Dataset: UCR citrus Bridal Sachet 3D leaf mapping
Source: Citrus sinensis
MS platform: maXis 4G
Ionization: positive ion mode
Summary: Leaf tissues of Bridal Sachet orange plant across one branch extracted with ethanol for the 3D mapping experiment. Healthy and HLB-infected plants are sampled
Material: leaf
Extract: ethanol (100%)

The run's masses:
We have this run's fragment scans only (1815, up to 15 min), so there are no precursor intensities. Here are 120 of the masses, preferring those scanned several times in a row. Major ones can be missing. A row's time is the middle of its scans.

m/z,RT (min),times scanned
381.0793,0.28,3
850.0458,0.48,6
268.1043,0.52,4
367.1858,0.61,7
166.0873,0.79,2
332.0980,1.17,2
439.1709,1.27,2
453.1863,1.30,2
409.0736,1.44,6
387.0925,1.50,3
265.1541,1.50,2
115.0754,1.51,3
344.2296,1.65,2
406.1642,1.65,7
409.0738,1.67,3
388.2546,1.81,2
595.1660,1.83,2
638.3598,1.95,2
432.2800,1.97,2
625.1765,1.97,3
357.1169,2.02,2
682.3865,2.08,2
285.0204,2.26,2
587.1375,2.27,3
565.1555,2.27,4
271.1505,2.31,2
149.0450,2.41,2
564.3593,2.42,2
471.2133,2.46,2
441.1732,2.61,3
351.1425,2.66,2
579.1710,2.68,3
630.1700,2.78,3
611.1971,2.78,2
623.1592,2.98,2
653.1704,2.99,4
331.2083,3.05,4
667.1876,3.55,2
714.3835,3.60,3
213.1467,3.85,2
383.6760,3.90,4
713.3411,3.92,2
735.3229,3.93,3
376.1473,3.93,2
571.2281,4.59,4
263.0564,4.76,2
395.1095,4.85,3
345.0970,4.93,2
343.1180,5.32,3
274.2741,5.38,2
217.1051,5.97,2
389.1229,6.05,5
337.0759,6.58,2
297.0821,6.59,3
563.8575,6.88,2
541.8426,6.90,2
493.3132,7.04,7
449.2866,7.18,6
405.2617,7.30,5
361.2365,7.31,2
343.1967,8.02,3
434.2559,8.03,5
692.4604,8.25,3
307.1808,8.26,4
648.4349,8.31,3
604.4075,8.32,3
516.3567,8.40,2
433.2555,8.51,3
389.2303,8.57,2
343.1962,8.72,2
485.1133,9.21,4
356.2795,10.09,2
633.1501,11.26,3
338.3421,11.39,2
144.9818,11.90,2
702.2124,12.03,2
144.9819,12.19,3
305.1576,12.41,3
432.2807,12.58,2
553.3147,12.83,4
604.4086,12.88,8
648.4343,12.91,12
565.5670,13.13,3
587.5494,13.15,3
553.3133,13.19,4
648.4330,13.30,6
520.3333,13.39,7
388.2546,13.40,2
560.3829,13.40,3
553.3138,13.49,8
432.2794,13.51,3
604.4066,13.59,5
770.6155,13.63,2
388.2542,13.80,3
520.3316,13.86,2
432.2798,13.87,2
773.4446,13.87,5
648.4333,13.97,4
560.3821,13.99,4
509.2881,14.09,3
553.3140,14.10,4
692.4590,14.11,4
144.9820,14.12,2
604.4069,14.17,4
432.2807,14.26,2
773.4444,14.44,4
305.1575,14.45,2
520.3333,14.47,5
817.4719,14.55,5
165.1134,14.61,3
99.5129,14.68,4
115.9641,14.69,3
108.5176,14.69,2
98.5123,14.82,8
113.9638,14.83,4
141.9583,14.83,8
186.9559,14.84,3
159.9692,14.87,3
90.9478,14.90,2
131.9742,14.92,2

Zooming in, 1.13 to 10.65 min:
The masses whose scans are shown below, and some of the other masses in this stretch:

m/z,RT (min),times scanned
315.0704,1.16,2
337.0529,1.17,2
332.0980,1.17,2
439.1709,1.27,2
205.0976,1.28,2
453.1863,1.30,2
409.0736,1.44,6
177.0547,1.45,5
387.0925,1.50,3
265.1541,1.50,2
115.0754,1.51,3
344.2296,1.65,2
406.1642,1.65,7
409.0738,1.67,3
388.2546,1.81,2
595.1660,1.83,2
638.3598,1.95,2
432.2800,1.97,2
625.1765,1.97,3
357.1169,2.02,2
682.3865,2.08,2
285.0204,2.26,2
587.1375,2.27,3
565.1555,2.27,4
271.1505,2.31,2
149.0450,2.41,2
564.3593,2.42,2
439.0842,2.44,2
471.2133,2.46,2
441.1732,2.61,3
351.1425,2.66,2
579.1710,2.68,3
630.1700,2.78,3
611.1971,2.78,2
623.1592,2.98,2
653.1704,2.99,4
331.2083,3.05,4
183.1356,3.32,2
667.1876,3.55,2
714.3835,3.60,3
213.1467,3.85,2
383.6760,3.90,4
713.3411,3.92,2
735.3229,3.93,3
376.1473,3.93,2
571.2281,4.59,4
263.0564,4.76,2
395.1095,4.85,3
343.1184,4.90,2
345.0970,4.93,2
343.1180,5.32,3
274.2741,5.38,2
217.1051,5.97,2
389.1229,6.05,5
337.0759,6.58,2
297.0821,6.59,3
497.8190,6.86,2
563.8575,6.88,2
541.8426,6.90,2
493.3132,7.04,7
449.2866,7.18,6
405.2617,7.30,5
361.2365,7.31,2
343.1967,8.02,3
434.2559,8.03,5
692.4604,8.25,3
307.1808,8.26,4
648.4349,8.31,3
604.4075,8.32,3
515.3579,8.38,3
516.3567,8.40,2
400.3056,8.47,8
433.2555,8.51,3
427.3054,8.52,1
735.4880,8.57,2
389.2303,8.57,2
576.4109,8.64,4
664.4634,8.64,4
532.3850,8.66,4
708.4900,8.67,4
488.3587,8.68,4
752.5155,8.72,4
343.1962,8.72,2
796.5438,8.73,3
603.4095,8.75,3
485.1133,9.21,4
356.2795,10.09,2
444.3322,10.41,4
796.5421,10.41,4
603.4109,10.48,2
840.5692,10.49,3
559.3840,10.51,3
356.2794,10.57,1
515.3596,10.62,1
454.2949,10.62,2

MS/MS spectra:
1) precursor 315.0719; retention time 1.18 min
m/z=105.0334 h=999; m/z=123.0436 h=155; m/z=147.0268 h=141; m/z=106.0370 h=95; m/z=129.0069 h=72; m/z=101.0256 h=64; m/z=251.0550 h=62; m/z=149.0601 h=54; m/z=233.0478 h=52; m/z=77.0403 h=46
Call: [M+H]+ of C13H14O9; best candidate, uncertain: 2-benzoyloxy-3,4,5-trihydroxyhexanedioic acid, O=C(OC(C(=O)O)C(O)C(O)C(O)C(=O)O)c1ccccc1. Estimated probability 0.63.
Annotated peaks: 251.0550: C12H11O6+ loss of CH2O2 + H2O | 149.0601: C9H9O2+ | 147.0268: C5H7O5+ | 123.0436: C7H7O2+ | 105.0334: C7H5O+
Structure candidates for C13H14O9 [M+H]+, most likely first: 2-benzoyloxy-3,4,5-trihydroxyhexanedioic acid, O=C(OC(C(=O)O)C(O)C(O)C(O)C(=O)O)c1ccccc1 0.63 | none of these 0.37

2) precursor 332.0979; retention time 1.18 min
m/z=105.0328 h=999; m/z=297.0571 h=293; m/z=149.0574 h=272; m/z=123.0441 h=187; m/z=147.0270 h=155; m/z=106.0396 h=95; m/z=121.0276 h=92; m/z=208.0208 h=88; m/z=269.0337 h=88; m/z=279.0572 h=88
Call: Comes out with scan 1, and together they fit one molecule, C13H14O9, as [M+H]+ there and [M+NH4]+ here. The ion is then C13H18NO9+.
Annotated peaks: 297.0571: C13H13O8+ loss of H2O + NH3 | 147.0270: C5H7O5+ | 123.0441: C7H7O2+ | 121.0276: C7H5O2+ | 105.0328: C7H5O+
Structure candidates for C13H14O9 [M+NH4]+, most likely first: 2-benzoyloxy-3,4,5-trihydroxyhexanedioic acid, O=C(OC(C(=O)O)C(O)C(O)C(O)C(=O)O)c1ccccc1 0.50 | O=C(OC(C(O)C(=O)O)C(O)C(O)C(=O)O)c1ccccc1 (in silico) 0.04 | none of these 0.46

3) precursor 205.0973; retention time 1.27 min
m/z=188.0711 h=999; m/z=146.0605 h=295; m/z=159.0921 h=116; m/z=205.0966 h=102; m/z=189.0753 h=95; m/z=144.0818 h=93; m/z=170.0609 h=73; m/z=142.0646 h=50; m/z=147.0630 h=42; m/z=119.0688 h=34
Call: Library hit: Tryptophan; C11H12N2O2; [M+H]+; NC(Cc1c[nH]c2ccccc12)C(=O)O. Ambiguous: O=C(O)CNCc1c[nH]c2ccccc12 fits too.
Annotated peaks: 205.0966: precursor | 188.0711: C11H10NO2+ loss of NH3 | 170.0609: C11H8NO+ loss of H2O + NH3 | 159.0921: C10H11N2+ loss of CH2O2 | 146.0605: C9H8NO+ loss of C2H5NO | 144.0818: C10H10N+ loss of CH3NO2 | 142.0646: C10H8N+ loss of CH5NO2

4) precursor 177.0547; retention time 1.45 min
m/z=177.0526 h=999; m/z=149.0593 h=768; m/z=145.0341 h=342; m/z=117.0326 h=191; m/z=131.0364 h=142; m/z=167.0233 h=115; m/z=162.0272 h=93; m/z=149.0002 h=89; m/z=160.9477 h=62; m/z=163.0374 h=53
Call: Composition C10H9O3+; not identified further. May be an in-source fragment. Estimated probability 0.94.
Annotated peaks: 177.0526: precursor | 163.0374: C9H7O3+ loss of CH2 | 149.0593: C9H9O2+ loss of CO | 117.0326: C8H5O+ loss of C2H4O2

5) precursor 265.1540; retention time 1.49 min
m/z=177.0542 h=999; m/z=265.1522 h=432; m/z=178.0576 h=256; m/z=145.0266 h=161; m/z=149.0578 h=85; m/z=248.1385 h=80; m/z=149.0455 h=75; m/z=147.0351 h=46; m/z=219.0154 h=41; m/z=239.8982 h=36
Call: Feruloylputrescine, COc1cc(C=CC(=O)NCCCCN)ccc1O; C14H20N2O3, [M+H]+. No standard was run. Estimated probability 0.95. Class: Cinnamic acids and derivatives.
Annotated peaks: 265.1522: precursor | 177.0542: C10H9O3+ feruloyl acylium | 149.0578: C9H9O2+ | 145.0266: C9H5O2+
Structure candidates for C14H20N2O3 [M+H]+, most likely first: Feruloylputrescine, COc1cc(C=CC(=O)NCCCCN)ccc1O 0.95 | none of these 0.05

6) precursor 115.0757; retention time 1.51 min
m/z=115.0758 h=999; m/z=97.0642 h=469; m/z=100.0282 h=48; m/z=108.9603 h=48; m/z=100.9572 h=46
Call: C6H11O2+; most likely C6H10O2 as [M+H]+. No structure assigned. Estimated probability 0.97.
Annotated peaks: 115.0758: precursor | 97.0642: C6H9O+ loss of H2O
Structure candidates for C6H10O2 [M+H]+, most likely first: Hexane-2,5-dione, CC(=O)CCC(C)=O 0.06 | Gamma-Caprolactone, CCC1CCC(=O)O1 0.04 | 5-Hexanolide, CC1CCCC(=O)O1 0.04 | none of these 0.86

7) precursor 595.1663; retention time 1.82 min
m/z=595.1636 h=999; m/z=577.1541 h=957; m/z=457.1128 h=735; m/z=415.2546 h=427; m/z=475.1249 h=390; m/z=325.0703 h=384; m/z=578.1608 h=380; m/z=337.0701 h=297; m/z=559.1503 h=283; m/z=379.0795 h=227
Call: Composition C27H31O15+; not identified further. Estimated probability 1.00.
Annotated peaks: 595.1636: precursor | 577.1541: C27H29O14+ loss of H2O | 475.1249: C23H23O11+ | 337.0701: C19H13O6+ | 325.0703: C18H13O6+

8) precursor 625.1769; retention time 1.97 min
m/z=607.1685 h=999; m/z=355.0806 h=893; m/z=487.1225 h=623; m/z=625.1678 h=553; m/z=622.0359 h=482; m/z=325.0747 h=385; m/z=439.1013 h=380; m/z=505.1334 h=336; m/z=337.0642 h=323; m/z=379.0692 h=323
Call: Composition C28H33O16+; not identified further. Estimated probability 0.98.
Annotated peaks: 625.1678: precursor | 607.1685: C28H31O15+ loss of H2O | 505.1334: C24H25O12+ | 487.1225: C24H23O11+ | 379.0692: C10H19O15+ | 355.0806: C19H15O7+ | 325.0747: C11H17O11+

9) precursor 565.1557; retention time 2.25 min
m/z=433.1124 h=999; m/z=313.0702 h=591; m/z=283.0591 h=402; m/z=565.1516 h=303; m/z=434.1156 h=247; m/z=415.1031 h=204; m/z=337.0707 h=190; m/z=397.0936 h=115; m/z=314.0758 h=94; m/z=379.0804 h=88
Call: Composition C26H29O14+; not identified further. Estimated probability 1.00. Class: Flavonoids.
Annotated peaks: 565.1516: precursor | 433.1124: C21H21O10+ | 337.0707: C19H13O6+ | 313.0702: C17H13O6+ | 283.0591: C16H11O5+

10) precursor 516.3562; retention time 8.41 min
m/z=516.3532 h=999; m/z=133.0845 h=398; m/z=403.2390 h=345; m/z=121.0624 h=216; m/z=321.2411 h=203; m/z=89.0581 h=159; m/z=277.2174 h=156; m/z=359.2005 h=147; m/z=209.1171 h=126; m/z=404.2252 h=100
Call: Tentative composition C28H51O8+. What was isolated is the M+1 isotope of that ion.

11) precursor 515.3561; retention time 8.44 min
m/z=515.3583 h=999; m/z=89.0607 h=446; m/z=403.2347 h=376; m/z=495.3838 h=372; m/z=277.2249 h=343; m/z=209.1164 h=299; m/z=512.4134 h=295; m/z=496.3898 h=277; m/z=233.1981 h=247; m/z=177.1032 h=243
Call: Tentative composition C28H51O8+. A better scan would help confirm this.

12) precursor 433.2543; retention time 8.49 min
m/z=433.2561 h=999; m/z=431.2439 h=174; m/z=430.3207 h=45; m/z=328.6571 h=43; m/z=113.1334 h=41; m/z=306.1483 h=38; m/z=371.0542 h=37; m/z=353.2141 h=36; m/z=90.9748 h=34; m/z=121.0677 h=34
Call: Composition C23H38NaO6+; not identified further. This ion alone may not settle the call.

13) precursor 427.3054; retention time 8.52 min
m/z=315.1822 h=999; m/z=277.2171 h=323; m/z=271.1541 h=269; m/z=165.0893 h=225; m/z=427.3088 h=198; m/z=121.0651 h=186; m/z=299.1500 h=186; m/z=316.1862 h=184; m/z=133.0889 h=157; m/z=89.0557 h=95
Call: Tentative composition C24H43O6+. This ion alone may not settle the call.

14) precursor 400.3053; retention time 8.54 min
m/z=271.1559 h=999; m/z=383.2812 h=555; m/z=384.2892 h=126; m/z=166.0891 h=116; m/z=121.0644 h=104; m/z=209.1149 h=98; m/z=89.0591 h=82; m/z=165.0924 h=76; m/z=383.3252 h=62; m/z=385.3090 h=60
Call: Tentative composition C22H42NO5+.

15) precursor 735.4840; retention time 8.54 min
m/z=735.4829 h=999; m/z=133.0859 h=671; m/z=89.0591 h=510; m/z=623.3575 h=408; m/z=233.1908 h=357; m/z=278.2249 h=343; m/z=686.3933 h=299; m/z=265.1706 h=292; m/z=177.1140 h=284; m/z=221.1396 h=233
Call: Tentative composition C38H71O13+. A better scan would help confirm this. Estimated probability 0.76.
Annotated peaks: 735.4829: precursor | 623.3575: C30H55O13+ | 221.1396: C10H21O5+ | 89.0591: C4H9O2+
Structure candidates for C38H70O13 [M+H]+, most likely first: CCCCCCCCc1ccc(OCCOCCOCCOCCOCCOCCOCCOCCOCCOCCOCCOCCO)cc1 0.14 | CC(C)(C)CC(C)(C)c1ccc(OCCOCCOCCOCCOCCOCCOCCOCCOCCOCCOCCOCCO)cc1 0.12 | CC(C)(C)c1ccc(OCCOCCOCCOCCOCCOCCOCCOCCOCCOCCOCCOCCO)c(C(C)(C)C)c1 0.03 | none of these 0.71

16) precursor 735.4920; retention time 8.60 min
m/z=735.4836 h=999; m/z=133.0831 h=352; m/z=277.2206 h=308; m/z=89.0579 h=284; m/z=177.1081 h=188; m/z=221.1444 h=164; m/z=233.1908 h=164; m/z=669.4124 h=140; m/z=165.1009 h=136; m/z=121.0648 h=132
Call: Tentative composition C38H71O13+. A better scan would help confirm this.

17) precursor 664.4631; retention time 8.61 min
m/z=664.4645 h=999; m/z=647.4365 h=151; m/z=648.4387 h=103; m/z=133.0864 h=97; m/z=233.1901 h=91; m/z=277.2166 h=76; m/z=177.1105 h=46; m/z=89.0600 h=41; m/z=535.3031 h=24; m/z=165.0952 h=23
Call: [M+NH4]+ of C34H62O11; best candidate, uncertain: Oxtoxynol-10, CC(C)(C)CC(C)(C)c1ccc(OCCOCCOCCOCCOCCOCCOCCOCCOCCOCCO)cc1. Estimated probability 0.57.
Annotated peaks: 664.4645: precursor | 647.4365: C34H63O11+ loss of NH3 | 277.2166: C18H29O2+ | 177.1105: C8H17O4+ | 89.0600: C4H9O2+
Structure candidates for C34H62O11 [M+NH4]+, most likely first: Oxtoxynol-10, CC(C)(C)CC(C)(C)c1ccc(OCCOCCOCCOCCOCCOCCOCCOCCOCCOCCO)cc1 0.57 | CCCCCCCCc1ccc(OCCOCCOCCOCCOCCOCCOCCOCCOCCOCCO)cc1 0.10 | CCCCCC(C)(C)c1ccc(OCCOCCOCCOCCOCCOCCOCCOCCOCCOCCO)cc1 0.04 | none of these 0.29

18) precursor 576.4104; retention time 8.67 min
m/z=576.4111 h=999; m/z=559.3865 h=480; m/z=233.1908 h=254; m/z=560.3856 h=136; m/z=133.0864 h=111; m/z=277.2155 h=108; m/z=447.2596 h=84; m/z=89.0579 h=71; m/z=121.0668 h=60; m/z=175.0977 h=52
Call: Likely Anapoe-X-114, CC(C)(C)CC(C)(C)c1ccc(OCCOCCOCCOCCOCCOCCOCCOCCO)cc1 (C30H54O9, [M+NH4]+). Estimated probability 0.72.
Annotated peaks: 576.4111: precursor | 559.3865: C30H55O9+ loss of NH3 | 447.2596: C22H39O9+ | 277.2155: C18H29O2+ | 89.0579: C4H9O2+
Structure candidates for C30H54O9 [M+NH4]+, most likely first: Anapoe-X-114, CC(C)(C)CC(C)(C)c1ccc(OCCOCCOCCOCCOCCOCCOCCOCCO)cc1 0.72 | CCCCCCCCc1ccc(OCCOCCOCCOCCOCCOCCOCCOCCO)cc1 0.04 | none of these 0.24

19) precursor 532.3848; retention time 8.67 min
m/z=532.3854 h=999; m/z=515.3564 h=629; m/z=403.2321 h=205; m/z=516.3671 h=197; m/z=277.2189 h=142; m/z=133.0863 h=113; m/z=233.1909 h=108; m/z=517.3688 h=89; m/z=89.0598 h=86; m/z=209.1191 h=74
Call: Likely CC(C)(C)CC(C)(C)c1ccc(OCCOCCOCCOCCOCCOCCOCCO)cc1 (C28H50O8, [M+NH4]+). Estimated probability 0.74. Class: Benzene and substituted derivatives.
Annotated peaks: 532.3854: precursor | 515.3564: C28H51O8+ loss of NH3 | 403.2321: C20H35O8+
Structure candidates for C28H50O8 [M+NH4]+, most likely first: CC(C)(C)CC(C)(C)c1ccc(OCCOCCOCCOCCOCCOCCOCCO)cc1 0.74 | CCCCCC(C)(C)c1ccc(OCCOCCOCCOCCOCCOCCOCCO)cc1 0.04 | none of these 0.22

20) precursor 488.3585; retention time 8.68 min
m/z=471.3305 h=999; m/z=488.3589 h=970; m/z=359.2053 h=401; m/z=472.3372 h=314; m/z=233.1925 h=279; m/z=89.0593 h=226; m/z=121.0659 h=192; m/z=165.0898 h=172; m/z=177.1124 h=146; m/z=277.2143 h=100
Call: Likely CC(C)(C)CC(C)(C)c1ccc(OCCOCCOCCOCCOCCOCCO)cc1 (C26H46O7, [M+NH4]+). Estimated probability 0.73. Class: Benzene and substituted derivatives. A better scan would help confirm this.
Annotated peaks: 488.3589: precursor | 471.3305: C26H47O7+ loss of NH3 | 359.2053: C18H31O7+ | 165.0898: C10H13O2+ | 121.0659: C8H9O+
Structure candidates for C26H46O7 [M+NH4]+, most likely first: CC(C)(C)CC(C)(C)c1ccc(OCCOCCOCCOCCOCCOCCO)cc1 0.73 | none of these 0.27

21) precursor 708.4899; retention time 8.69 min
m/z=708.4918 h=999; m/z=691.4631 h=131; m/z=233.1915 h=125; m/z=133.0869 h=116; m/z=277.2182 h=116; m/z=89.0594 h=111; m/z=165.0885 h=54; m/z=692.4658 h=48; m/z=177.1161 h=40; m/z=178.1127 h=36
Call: Composition C36H70NO12+; not identified further. A better scan would help confirm this.

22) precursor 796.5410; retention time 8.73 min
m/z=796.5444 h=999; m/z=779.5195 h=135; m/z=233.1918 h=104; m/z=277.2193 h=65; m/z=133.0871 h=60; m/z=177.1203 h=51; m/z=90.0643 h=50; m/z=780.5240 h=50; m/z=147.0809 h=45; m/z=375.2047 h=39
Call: Tentative composition C40H78NO14+. A better scan would help confirm this.

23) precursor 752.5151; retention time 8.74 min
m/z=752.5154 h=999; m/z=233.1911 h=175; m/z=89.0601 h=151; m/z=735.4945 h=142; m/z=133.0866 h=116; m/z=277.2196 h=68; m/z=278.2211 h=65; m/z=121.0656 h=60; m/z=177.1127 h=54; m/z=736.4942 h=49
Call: Tentative composition C38H74NO13+. Estimated probability 0.57.
Annotated peaks: 752.5154: precursor | 177.1127: C8H17O4+ | 121.0656: C8H9O+ | 89.0601: C4H9O2+

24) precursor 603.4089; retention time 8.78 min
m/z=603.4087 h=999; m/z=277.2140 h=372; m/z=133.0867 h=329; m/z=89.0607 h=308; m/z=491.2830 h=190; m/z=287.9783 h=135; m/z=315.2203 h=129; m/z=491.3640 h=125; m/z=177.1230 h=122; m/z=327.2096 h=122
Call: Tentative composition C32H59O10+. A better scan would help confirm this.

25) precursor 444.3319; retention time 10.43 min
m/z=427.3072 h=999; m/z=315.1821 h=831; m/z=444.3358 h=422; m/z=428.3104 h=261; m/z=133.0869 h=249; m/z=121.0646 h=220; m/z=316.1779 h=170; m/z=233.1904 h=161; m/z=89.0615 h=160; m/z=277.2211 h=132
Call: Likely CC(C)(C)CC(C)(C)c1ccc(OCCOCCOCCOCCOCCO)cc1 (C24H42O6, [M+NH4]+). Estimated probability 0.73. Class: Benzene and substituted derivatives.
Annotated peaks: 427.3072: C24H43O6+ loss of NH3 | 315.1821: C16H27O6+ | 121.0646: C8H9O+
Structure candidates for C24H42O6 [M+NH4]+, most likely first: CC(C)(C)CC(C)(C)c1ccc(OCCOCCOCCOCCOCCO)cc1 0.73 | CCCCCC(C)(C)c1ccc(OCCOCCOCCOCCOCCO)cc1 0.05 | none of these 0.22

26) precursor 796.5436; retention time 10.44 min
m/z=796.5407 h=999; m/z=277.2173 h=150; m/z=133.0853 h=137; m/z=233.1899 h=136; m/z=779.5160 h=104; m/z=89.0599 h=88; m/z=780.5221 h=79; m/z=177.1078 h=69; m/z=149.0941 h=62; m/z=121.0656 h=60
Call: Tentatively Triton X-100.13, CC(C)(C)CC(C)(C)c1ccc(OCCOCCOCCOCCOCCOCCOCCOCCOCCOCCOCCOCCOCCO)cc1 or a related isomer (C40H74O14, [M+NH4]+). Estimated probability 0.51.
Annotated peaks: 796.5407: precursor | 779.5160: C40H75O14+ loss of NH3 | 277.2173: C18H29O2+ | 149.0941: C10H13O+ | 121.0656: C8H9O+ | 89.0599: C4H9O2+
Structure candidates for C40H74O14 [M+NH4]+, most likely first: Triton X-100.13, CC(C)(C)CC(C)(C)c1ccc(OCCOCCOCCOCCOCCOCCOCCOCCOCCOCCOCCOCCOCCO)cc1 0.48 | CCCCCCCCc1ccc(OCCOCCOCCOCCOCCOCCOCCOCCOCCOCCOCCOCCOCCO)cc1 0.11 | none of these 0.41

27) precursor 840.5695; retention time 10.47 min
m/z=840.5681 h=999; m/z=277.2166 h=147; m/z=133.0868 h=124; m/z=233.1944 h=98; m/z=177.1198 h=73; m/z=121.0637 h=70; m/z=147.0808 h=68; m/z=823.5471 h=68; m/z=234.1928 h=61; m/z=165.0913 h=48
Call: Tentative composition C42H82NO15+. A better scan would help confirm this.

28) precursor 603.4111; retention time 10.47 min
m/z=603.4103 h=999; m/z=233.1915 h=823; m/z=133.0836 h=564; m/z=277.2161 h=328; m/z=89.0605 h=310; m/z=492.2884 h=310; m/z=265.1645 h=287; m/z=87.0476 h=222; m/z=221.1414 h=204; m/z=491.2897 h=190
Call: Tentative composition C32H59O10+.

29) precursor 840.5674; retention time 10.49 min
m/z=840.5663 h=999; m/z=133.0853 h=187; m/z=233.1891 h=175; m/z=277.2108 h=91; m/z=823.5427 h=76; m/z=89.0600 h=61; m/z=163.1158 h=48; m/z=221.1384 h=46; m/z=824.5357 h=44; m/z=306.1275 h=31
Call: Tentative composition C42H82NO15+. A better scan would help confirm this. Estimated probability 0.73.
Annotated peaks: 840.5663: precursor | 824.5357: C41H78NO15+ loss of CH4 | 823.5427: C42H79O15+ loss of NH3 | 306.1275: C23H16N+ | 221.1384: C10H21O5+ | 89.0600: C4H9O2+

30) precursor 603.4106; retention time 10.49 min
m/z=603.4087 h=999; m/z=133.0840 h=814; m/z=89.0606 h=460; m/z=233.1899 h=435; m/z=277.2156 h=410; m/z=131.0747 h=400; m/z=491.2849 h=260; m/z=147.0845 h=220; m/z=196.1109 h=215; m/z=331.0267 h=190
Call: Tentative composition C32H59O10+. Estimated probability 0.69.
Annotated peaks: 603.4087: precursor | 491.2849: C24H43O10+ | 277.2156: C18H29O2+ | 89.0606: C4H9O2+
Structure candidates for C32H58O10 [M+H]+, most likely first: Igepal CA, CC(C)(C)CC(C)(C)c1ccc(OCCOCCOCCOCCOCCOCCOCCOCCOCCO)cc1 0.19 | CCCCCCCCc1ccc(OCCOCCOCCOCCOCCOCCOCCOCCOCCO)cc1 0.09 | CCCCCCCCCCc1ccc(OC(O)COCCOCCOCCOCCOCCOCCOCCO)cc1 0.04 | none of these 0.68

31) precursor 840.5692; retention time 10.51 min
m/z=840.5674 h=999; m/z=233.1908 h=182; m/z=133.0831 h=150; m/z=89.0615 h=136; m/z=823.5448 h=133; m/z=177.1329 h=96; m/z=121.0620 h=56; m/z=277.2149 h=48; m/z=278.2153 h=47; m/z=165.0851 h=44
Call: Tentative composition C42H82NO15+. A better scan would help confirm this.

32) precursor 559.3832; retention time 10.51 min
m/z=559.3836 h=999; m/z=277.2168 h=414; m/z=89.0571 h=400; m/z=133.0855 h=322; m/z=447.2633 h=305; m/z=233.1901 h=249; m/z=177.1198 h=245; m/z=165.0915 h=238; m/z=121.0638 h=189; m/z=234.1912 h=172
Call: Tentative composition C30H55O9+. A better scan would help confirm this.

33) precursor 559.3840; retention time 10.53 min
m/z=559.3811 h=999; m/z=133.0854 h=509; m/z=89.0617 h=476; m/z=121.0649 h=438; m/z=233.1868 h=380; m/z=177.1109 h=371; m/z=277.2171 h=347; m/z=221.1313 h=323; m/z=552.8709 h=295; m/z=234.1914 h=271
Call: Tentative composition C30H55O9+.

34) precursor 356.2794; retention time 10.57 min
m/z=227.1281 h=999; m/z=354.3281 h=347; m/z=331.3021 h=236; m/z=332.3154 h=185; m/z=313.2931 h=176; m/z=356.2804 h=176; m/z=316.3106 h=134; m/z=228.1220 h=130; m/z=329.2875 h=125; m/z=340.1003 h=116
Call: Tentative composition C20H38NO4+. A better scan would help confirm this. Some main peaks are unassigned, so the spectrum may be mixed.

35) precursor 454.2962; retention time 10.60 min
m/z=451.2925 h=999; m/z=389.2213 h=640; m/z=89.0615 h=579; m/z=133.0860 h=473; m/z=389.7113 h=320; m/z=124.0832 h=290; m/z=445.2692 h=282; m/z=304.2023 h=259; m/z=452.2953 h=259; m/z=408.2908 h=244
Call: Mass differences fit CH2O2 to 408.2908.

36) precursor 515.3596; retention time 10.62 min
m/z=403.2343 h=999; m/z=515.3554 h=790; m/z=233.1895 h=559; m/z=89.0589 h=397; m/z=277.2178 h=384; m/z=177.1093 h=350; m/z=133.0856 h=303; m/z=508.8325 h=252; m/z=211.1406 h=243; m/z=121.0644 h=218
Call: Tentative composition C28H51O8+. A better scan would help confirm this. Estimated probability 0.81.
Annotated peaks: 515.3554: precursor | 403.2343: C20H35O8+ | 277.2178: C18H29O2+ | 121.0644: C8H9O+
Structure candidates for C28H50O8 [M+H]+, most likely first: CC(C)(C)CC(C)(C)c1ccc(OCCOCCOCCOCCOCCOCCOCCO)cc1 0.15 | CCCCCCCCc1ccc(OCCOCCOCCOCCOCCOCCOCCO)cc1 0.10 | CCCCCC(C)(C)c1ccc(OCCOCCOCCOCCOCCOCCOCCO)cc1 0.04 | CC(C)CCCCCOCCOCCOCCOCCOCCOCCOCCOc1ccccc1 0.03 | none of these 0.68

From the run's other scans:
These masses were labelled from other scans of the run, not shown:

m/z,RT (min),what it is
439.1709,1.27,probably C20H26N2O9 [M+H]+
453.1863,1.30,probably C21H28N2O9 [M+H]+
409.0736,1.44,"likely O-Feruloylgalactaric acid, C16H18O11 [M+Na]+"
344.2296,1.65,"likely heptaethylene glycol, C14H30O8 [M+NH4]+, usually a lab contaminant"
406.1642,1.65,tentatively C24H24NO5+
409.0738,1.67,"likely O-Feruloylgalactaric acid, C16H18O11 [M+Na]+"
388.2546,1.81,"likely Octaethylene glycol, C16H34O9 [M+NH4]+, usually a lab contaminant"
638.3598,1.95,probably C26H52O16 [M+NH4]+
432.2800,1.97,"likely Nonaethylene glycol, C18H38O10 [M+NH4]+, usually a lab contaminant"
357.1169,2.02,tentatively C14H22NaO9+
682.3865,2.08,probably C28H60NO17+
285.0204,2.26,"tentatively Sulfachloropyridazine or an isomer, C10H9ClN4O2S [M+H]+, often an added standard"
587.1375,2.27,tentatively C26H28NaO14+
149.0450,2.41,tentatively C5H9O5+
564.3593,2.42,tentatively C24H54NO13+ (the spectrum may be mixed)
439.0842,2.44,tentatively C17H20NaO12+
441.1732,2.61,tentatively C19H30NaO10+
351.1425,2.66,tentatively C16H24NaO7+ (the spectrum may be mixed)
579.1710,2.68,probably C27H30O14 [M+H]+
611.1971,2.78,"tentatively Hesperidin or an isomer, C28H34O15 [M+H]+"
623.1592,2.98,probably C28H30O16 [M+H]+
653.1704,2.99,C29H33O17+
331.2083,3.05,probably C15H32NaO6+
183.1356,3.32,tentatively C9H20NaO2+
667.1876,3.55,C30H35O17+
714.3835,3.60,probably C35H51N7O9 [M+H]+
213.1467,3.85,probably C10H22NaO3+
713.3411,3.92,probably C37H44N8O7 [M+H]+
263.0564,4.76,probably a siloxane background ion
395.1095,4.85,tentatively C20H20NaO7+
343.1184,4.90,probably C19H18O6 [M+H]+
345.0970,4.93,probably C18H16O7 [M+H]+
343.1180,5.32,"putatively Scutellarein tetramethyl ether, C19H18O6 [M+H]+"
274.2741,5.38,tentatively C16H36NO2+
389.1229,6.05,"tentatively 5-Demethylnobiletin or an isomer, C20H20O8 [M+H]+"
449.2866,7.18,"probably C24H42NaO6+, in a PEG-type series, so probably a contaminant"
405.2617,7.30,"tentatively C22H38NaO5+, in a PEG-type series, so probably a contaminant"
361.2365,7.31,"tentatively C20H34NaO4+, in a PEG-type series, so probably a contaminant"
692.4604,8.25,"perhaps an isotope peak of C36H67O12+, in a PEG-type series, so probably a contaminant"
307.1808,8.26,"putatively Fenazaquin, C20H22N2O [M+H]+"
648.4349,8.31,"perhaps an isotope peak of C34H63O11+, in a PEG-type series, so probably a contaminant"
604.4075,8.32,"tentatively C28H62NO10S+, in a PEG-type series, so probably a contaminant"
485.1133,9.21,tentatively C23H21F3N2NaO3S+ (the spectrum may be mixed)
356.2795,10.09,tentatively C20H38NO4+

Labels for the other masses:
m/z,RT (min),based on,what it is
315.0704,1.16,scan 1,"tentatively 2-benzoyloxy-3,4,5-trihydroxyhexanedioic acid, C13H14O9 [M+H]+"
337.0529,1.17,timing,probably [M+Na]+ of the molecule that gives 315.0704 (C13H14O9)
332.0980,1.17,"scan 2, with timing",probably [M+NH4]+ of the molecule that gives 315.0704 (C13H14O9)
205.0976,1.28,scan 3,"putatively Tryptophan or an isomer, C11H12N2O2 [M+H]+"
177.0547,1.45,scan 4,C10H9O3+
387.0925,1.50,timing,probably [M+H]+ of the molecule that gives 409.0736 (likely O-Feruloylgalactaric acid)
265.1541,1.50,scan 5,"Feruloylputrescine, C14H20N2O3 [M+H]+"
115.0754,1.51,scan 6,probably C6H10O2 [M+H]+
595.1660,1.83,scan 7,C27H31O15+
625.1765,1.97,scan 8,C28H33O16+
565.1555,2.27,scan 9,C26H29O14+
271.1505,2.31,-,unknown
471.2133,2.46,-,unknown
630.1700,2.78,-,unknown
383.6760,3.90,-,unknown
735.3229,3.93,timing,probably [M+Na]+ of the molecule that gives 713.3411 (C37H44N8O7)
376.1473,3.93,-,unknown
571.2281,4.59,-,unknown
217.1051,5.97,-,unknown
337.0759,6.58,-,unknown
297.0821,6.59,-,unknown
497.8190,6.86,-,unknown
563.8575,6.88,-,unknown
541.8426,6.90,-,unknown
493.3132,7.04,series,"likely a PEG-type polymer or detergent, in a series with steps of C2H4O"
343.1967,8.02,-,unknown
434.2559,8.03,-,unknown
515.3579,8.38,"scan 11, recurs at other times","tentatively C28H51O8+ (perhaps background, or a peak's tail)"
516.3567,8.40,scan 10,"perhaps an isotope peak of C28H51O8+, in a PEG-type series, so probably a contaminant"
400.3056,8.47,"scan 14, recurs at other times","tentatively C22H42NO5+ (perhaps background, or a peak's tail)"
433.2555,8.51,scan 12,probably C23H38NaO6+
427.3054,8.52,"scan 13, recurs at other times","tentatively C24H43O6+ (perhaps background, or a peak's tail)"
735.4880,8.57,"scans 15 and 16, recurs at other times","tentatively C38H71O13+ (perhaps background, or a peak's tail)"
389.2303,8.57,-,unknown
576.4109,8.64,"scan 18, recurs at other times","likely Anapoe-X-114, C30H54O9 [M+NH4]+, usually a lab contaminant (perhaps background, or a peak's tail)"
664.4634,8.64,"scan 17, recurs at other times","tentatively Oxtoxynol-10, C34H62O11 [M+NH4]+, usually a lab contaminant (perhaps background, or a peak's tail)"
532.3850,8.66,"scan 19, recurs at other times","likely CC(C)(C)CC(C)(C)c1ccc(OCCOCCOCCOCCOCCOCCOCCO)cc1, C28H50O8 [M+NH4]+, usually a lab contaminant (perhaps background, or a peak's tail)"
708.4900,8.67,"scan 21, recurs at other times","probably C36H70NO12+ (perhaps background, or a peak's tail)"
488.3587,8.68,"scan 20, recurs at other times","likely CC(C)(C)CC(C)(C)c1ccc(OCCOCCOCCOCCOCCOCCO)cc1, C26H46O7 [M+NH4]+, usually a lab contaminant (perhaps background, or a peak's tail)"
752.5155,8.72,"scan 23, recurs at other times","tentatively C38H74NO13+ (perhaps background, or a peak's tail)"
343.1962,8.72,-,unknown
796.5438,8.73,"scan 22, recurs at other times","tentatively C40H78NO14+ (perhaps background, or a peak's tail)"
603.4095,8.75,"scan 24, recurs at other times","tentatively C32H59O10+ (perhaps background, or a peak's tail)"
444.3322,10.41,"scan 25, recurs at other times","likely CC(C)(C)CC(C)(C)c1ccc(OCCOCCOCCOCCOCCO)cc1, C24H42O6 [M+NH4]+, usually a lab contaminant (perhaps background, or a peak's tail)"
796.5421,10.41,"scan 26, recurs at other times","tentatively Triton X-100.13 or an isomer, C40H74O14 [M+NH4]+, usually a lab contaminant (perhaps background, or a peak's tail)"
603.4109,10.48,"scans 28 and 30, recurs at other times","tentatively C32H59O10+ (perhaps background, or a peak's tail)"
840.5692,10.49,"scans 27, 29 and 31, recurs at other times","tentatively C42H82NO15+ (perhaps background, or a peak's tail)"
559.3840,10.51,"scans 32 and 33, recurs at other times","tentatively C30H55O9+ (perhaps background, or a peak's tail)"
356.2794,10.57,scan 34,tentatively C20H38NO4+ (the spectrum may be mixed)
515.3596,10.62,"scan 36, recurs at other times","tentatively C28H51O8+ (perhaps background, or a peak's tail)"
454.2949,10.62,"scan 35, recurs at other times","unknown (perhaps background, or a peak's tail)"

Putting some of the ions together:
- At 1.16 min, 3 masses probably come from one molecule, tentatively 2-benzoyloxy-3,4,5-trihydroxyhexanedioic acid (C13H14O9): 315.0704 [M+H]+, 337.0529 [M+Na]+ and 332.0980 [M+NH4]+.
- At 1.44 min, 2 masses probably come from one molecule, likely O-Feruloylgalactaric acid (C16H18O11): 409.0736 [M+Na]+ and 387.0925 [M+H]+.
- At 3.92 min, 2 masses probably come from one molecule, C37H44N8O7: 713.3411 [M+H]+ and 735.3229 [M+Na]+.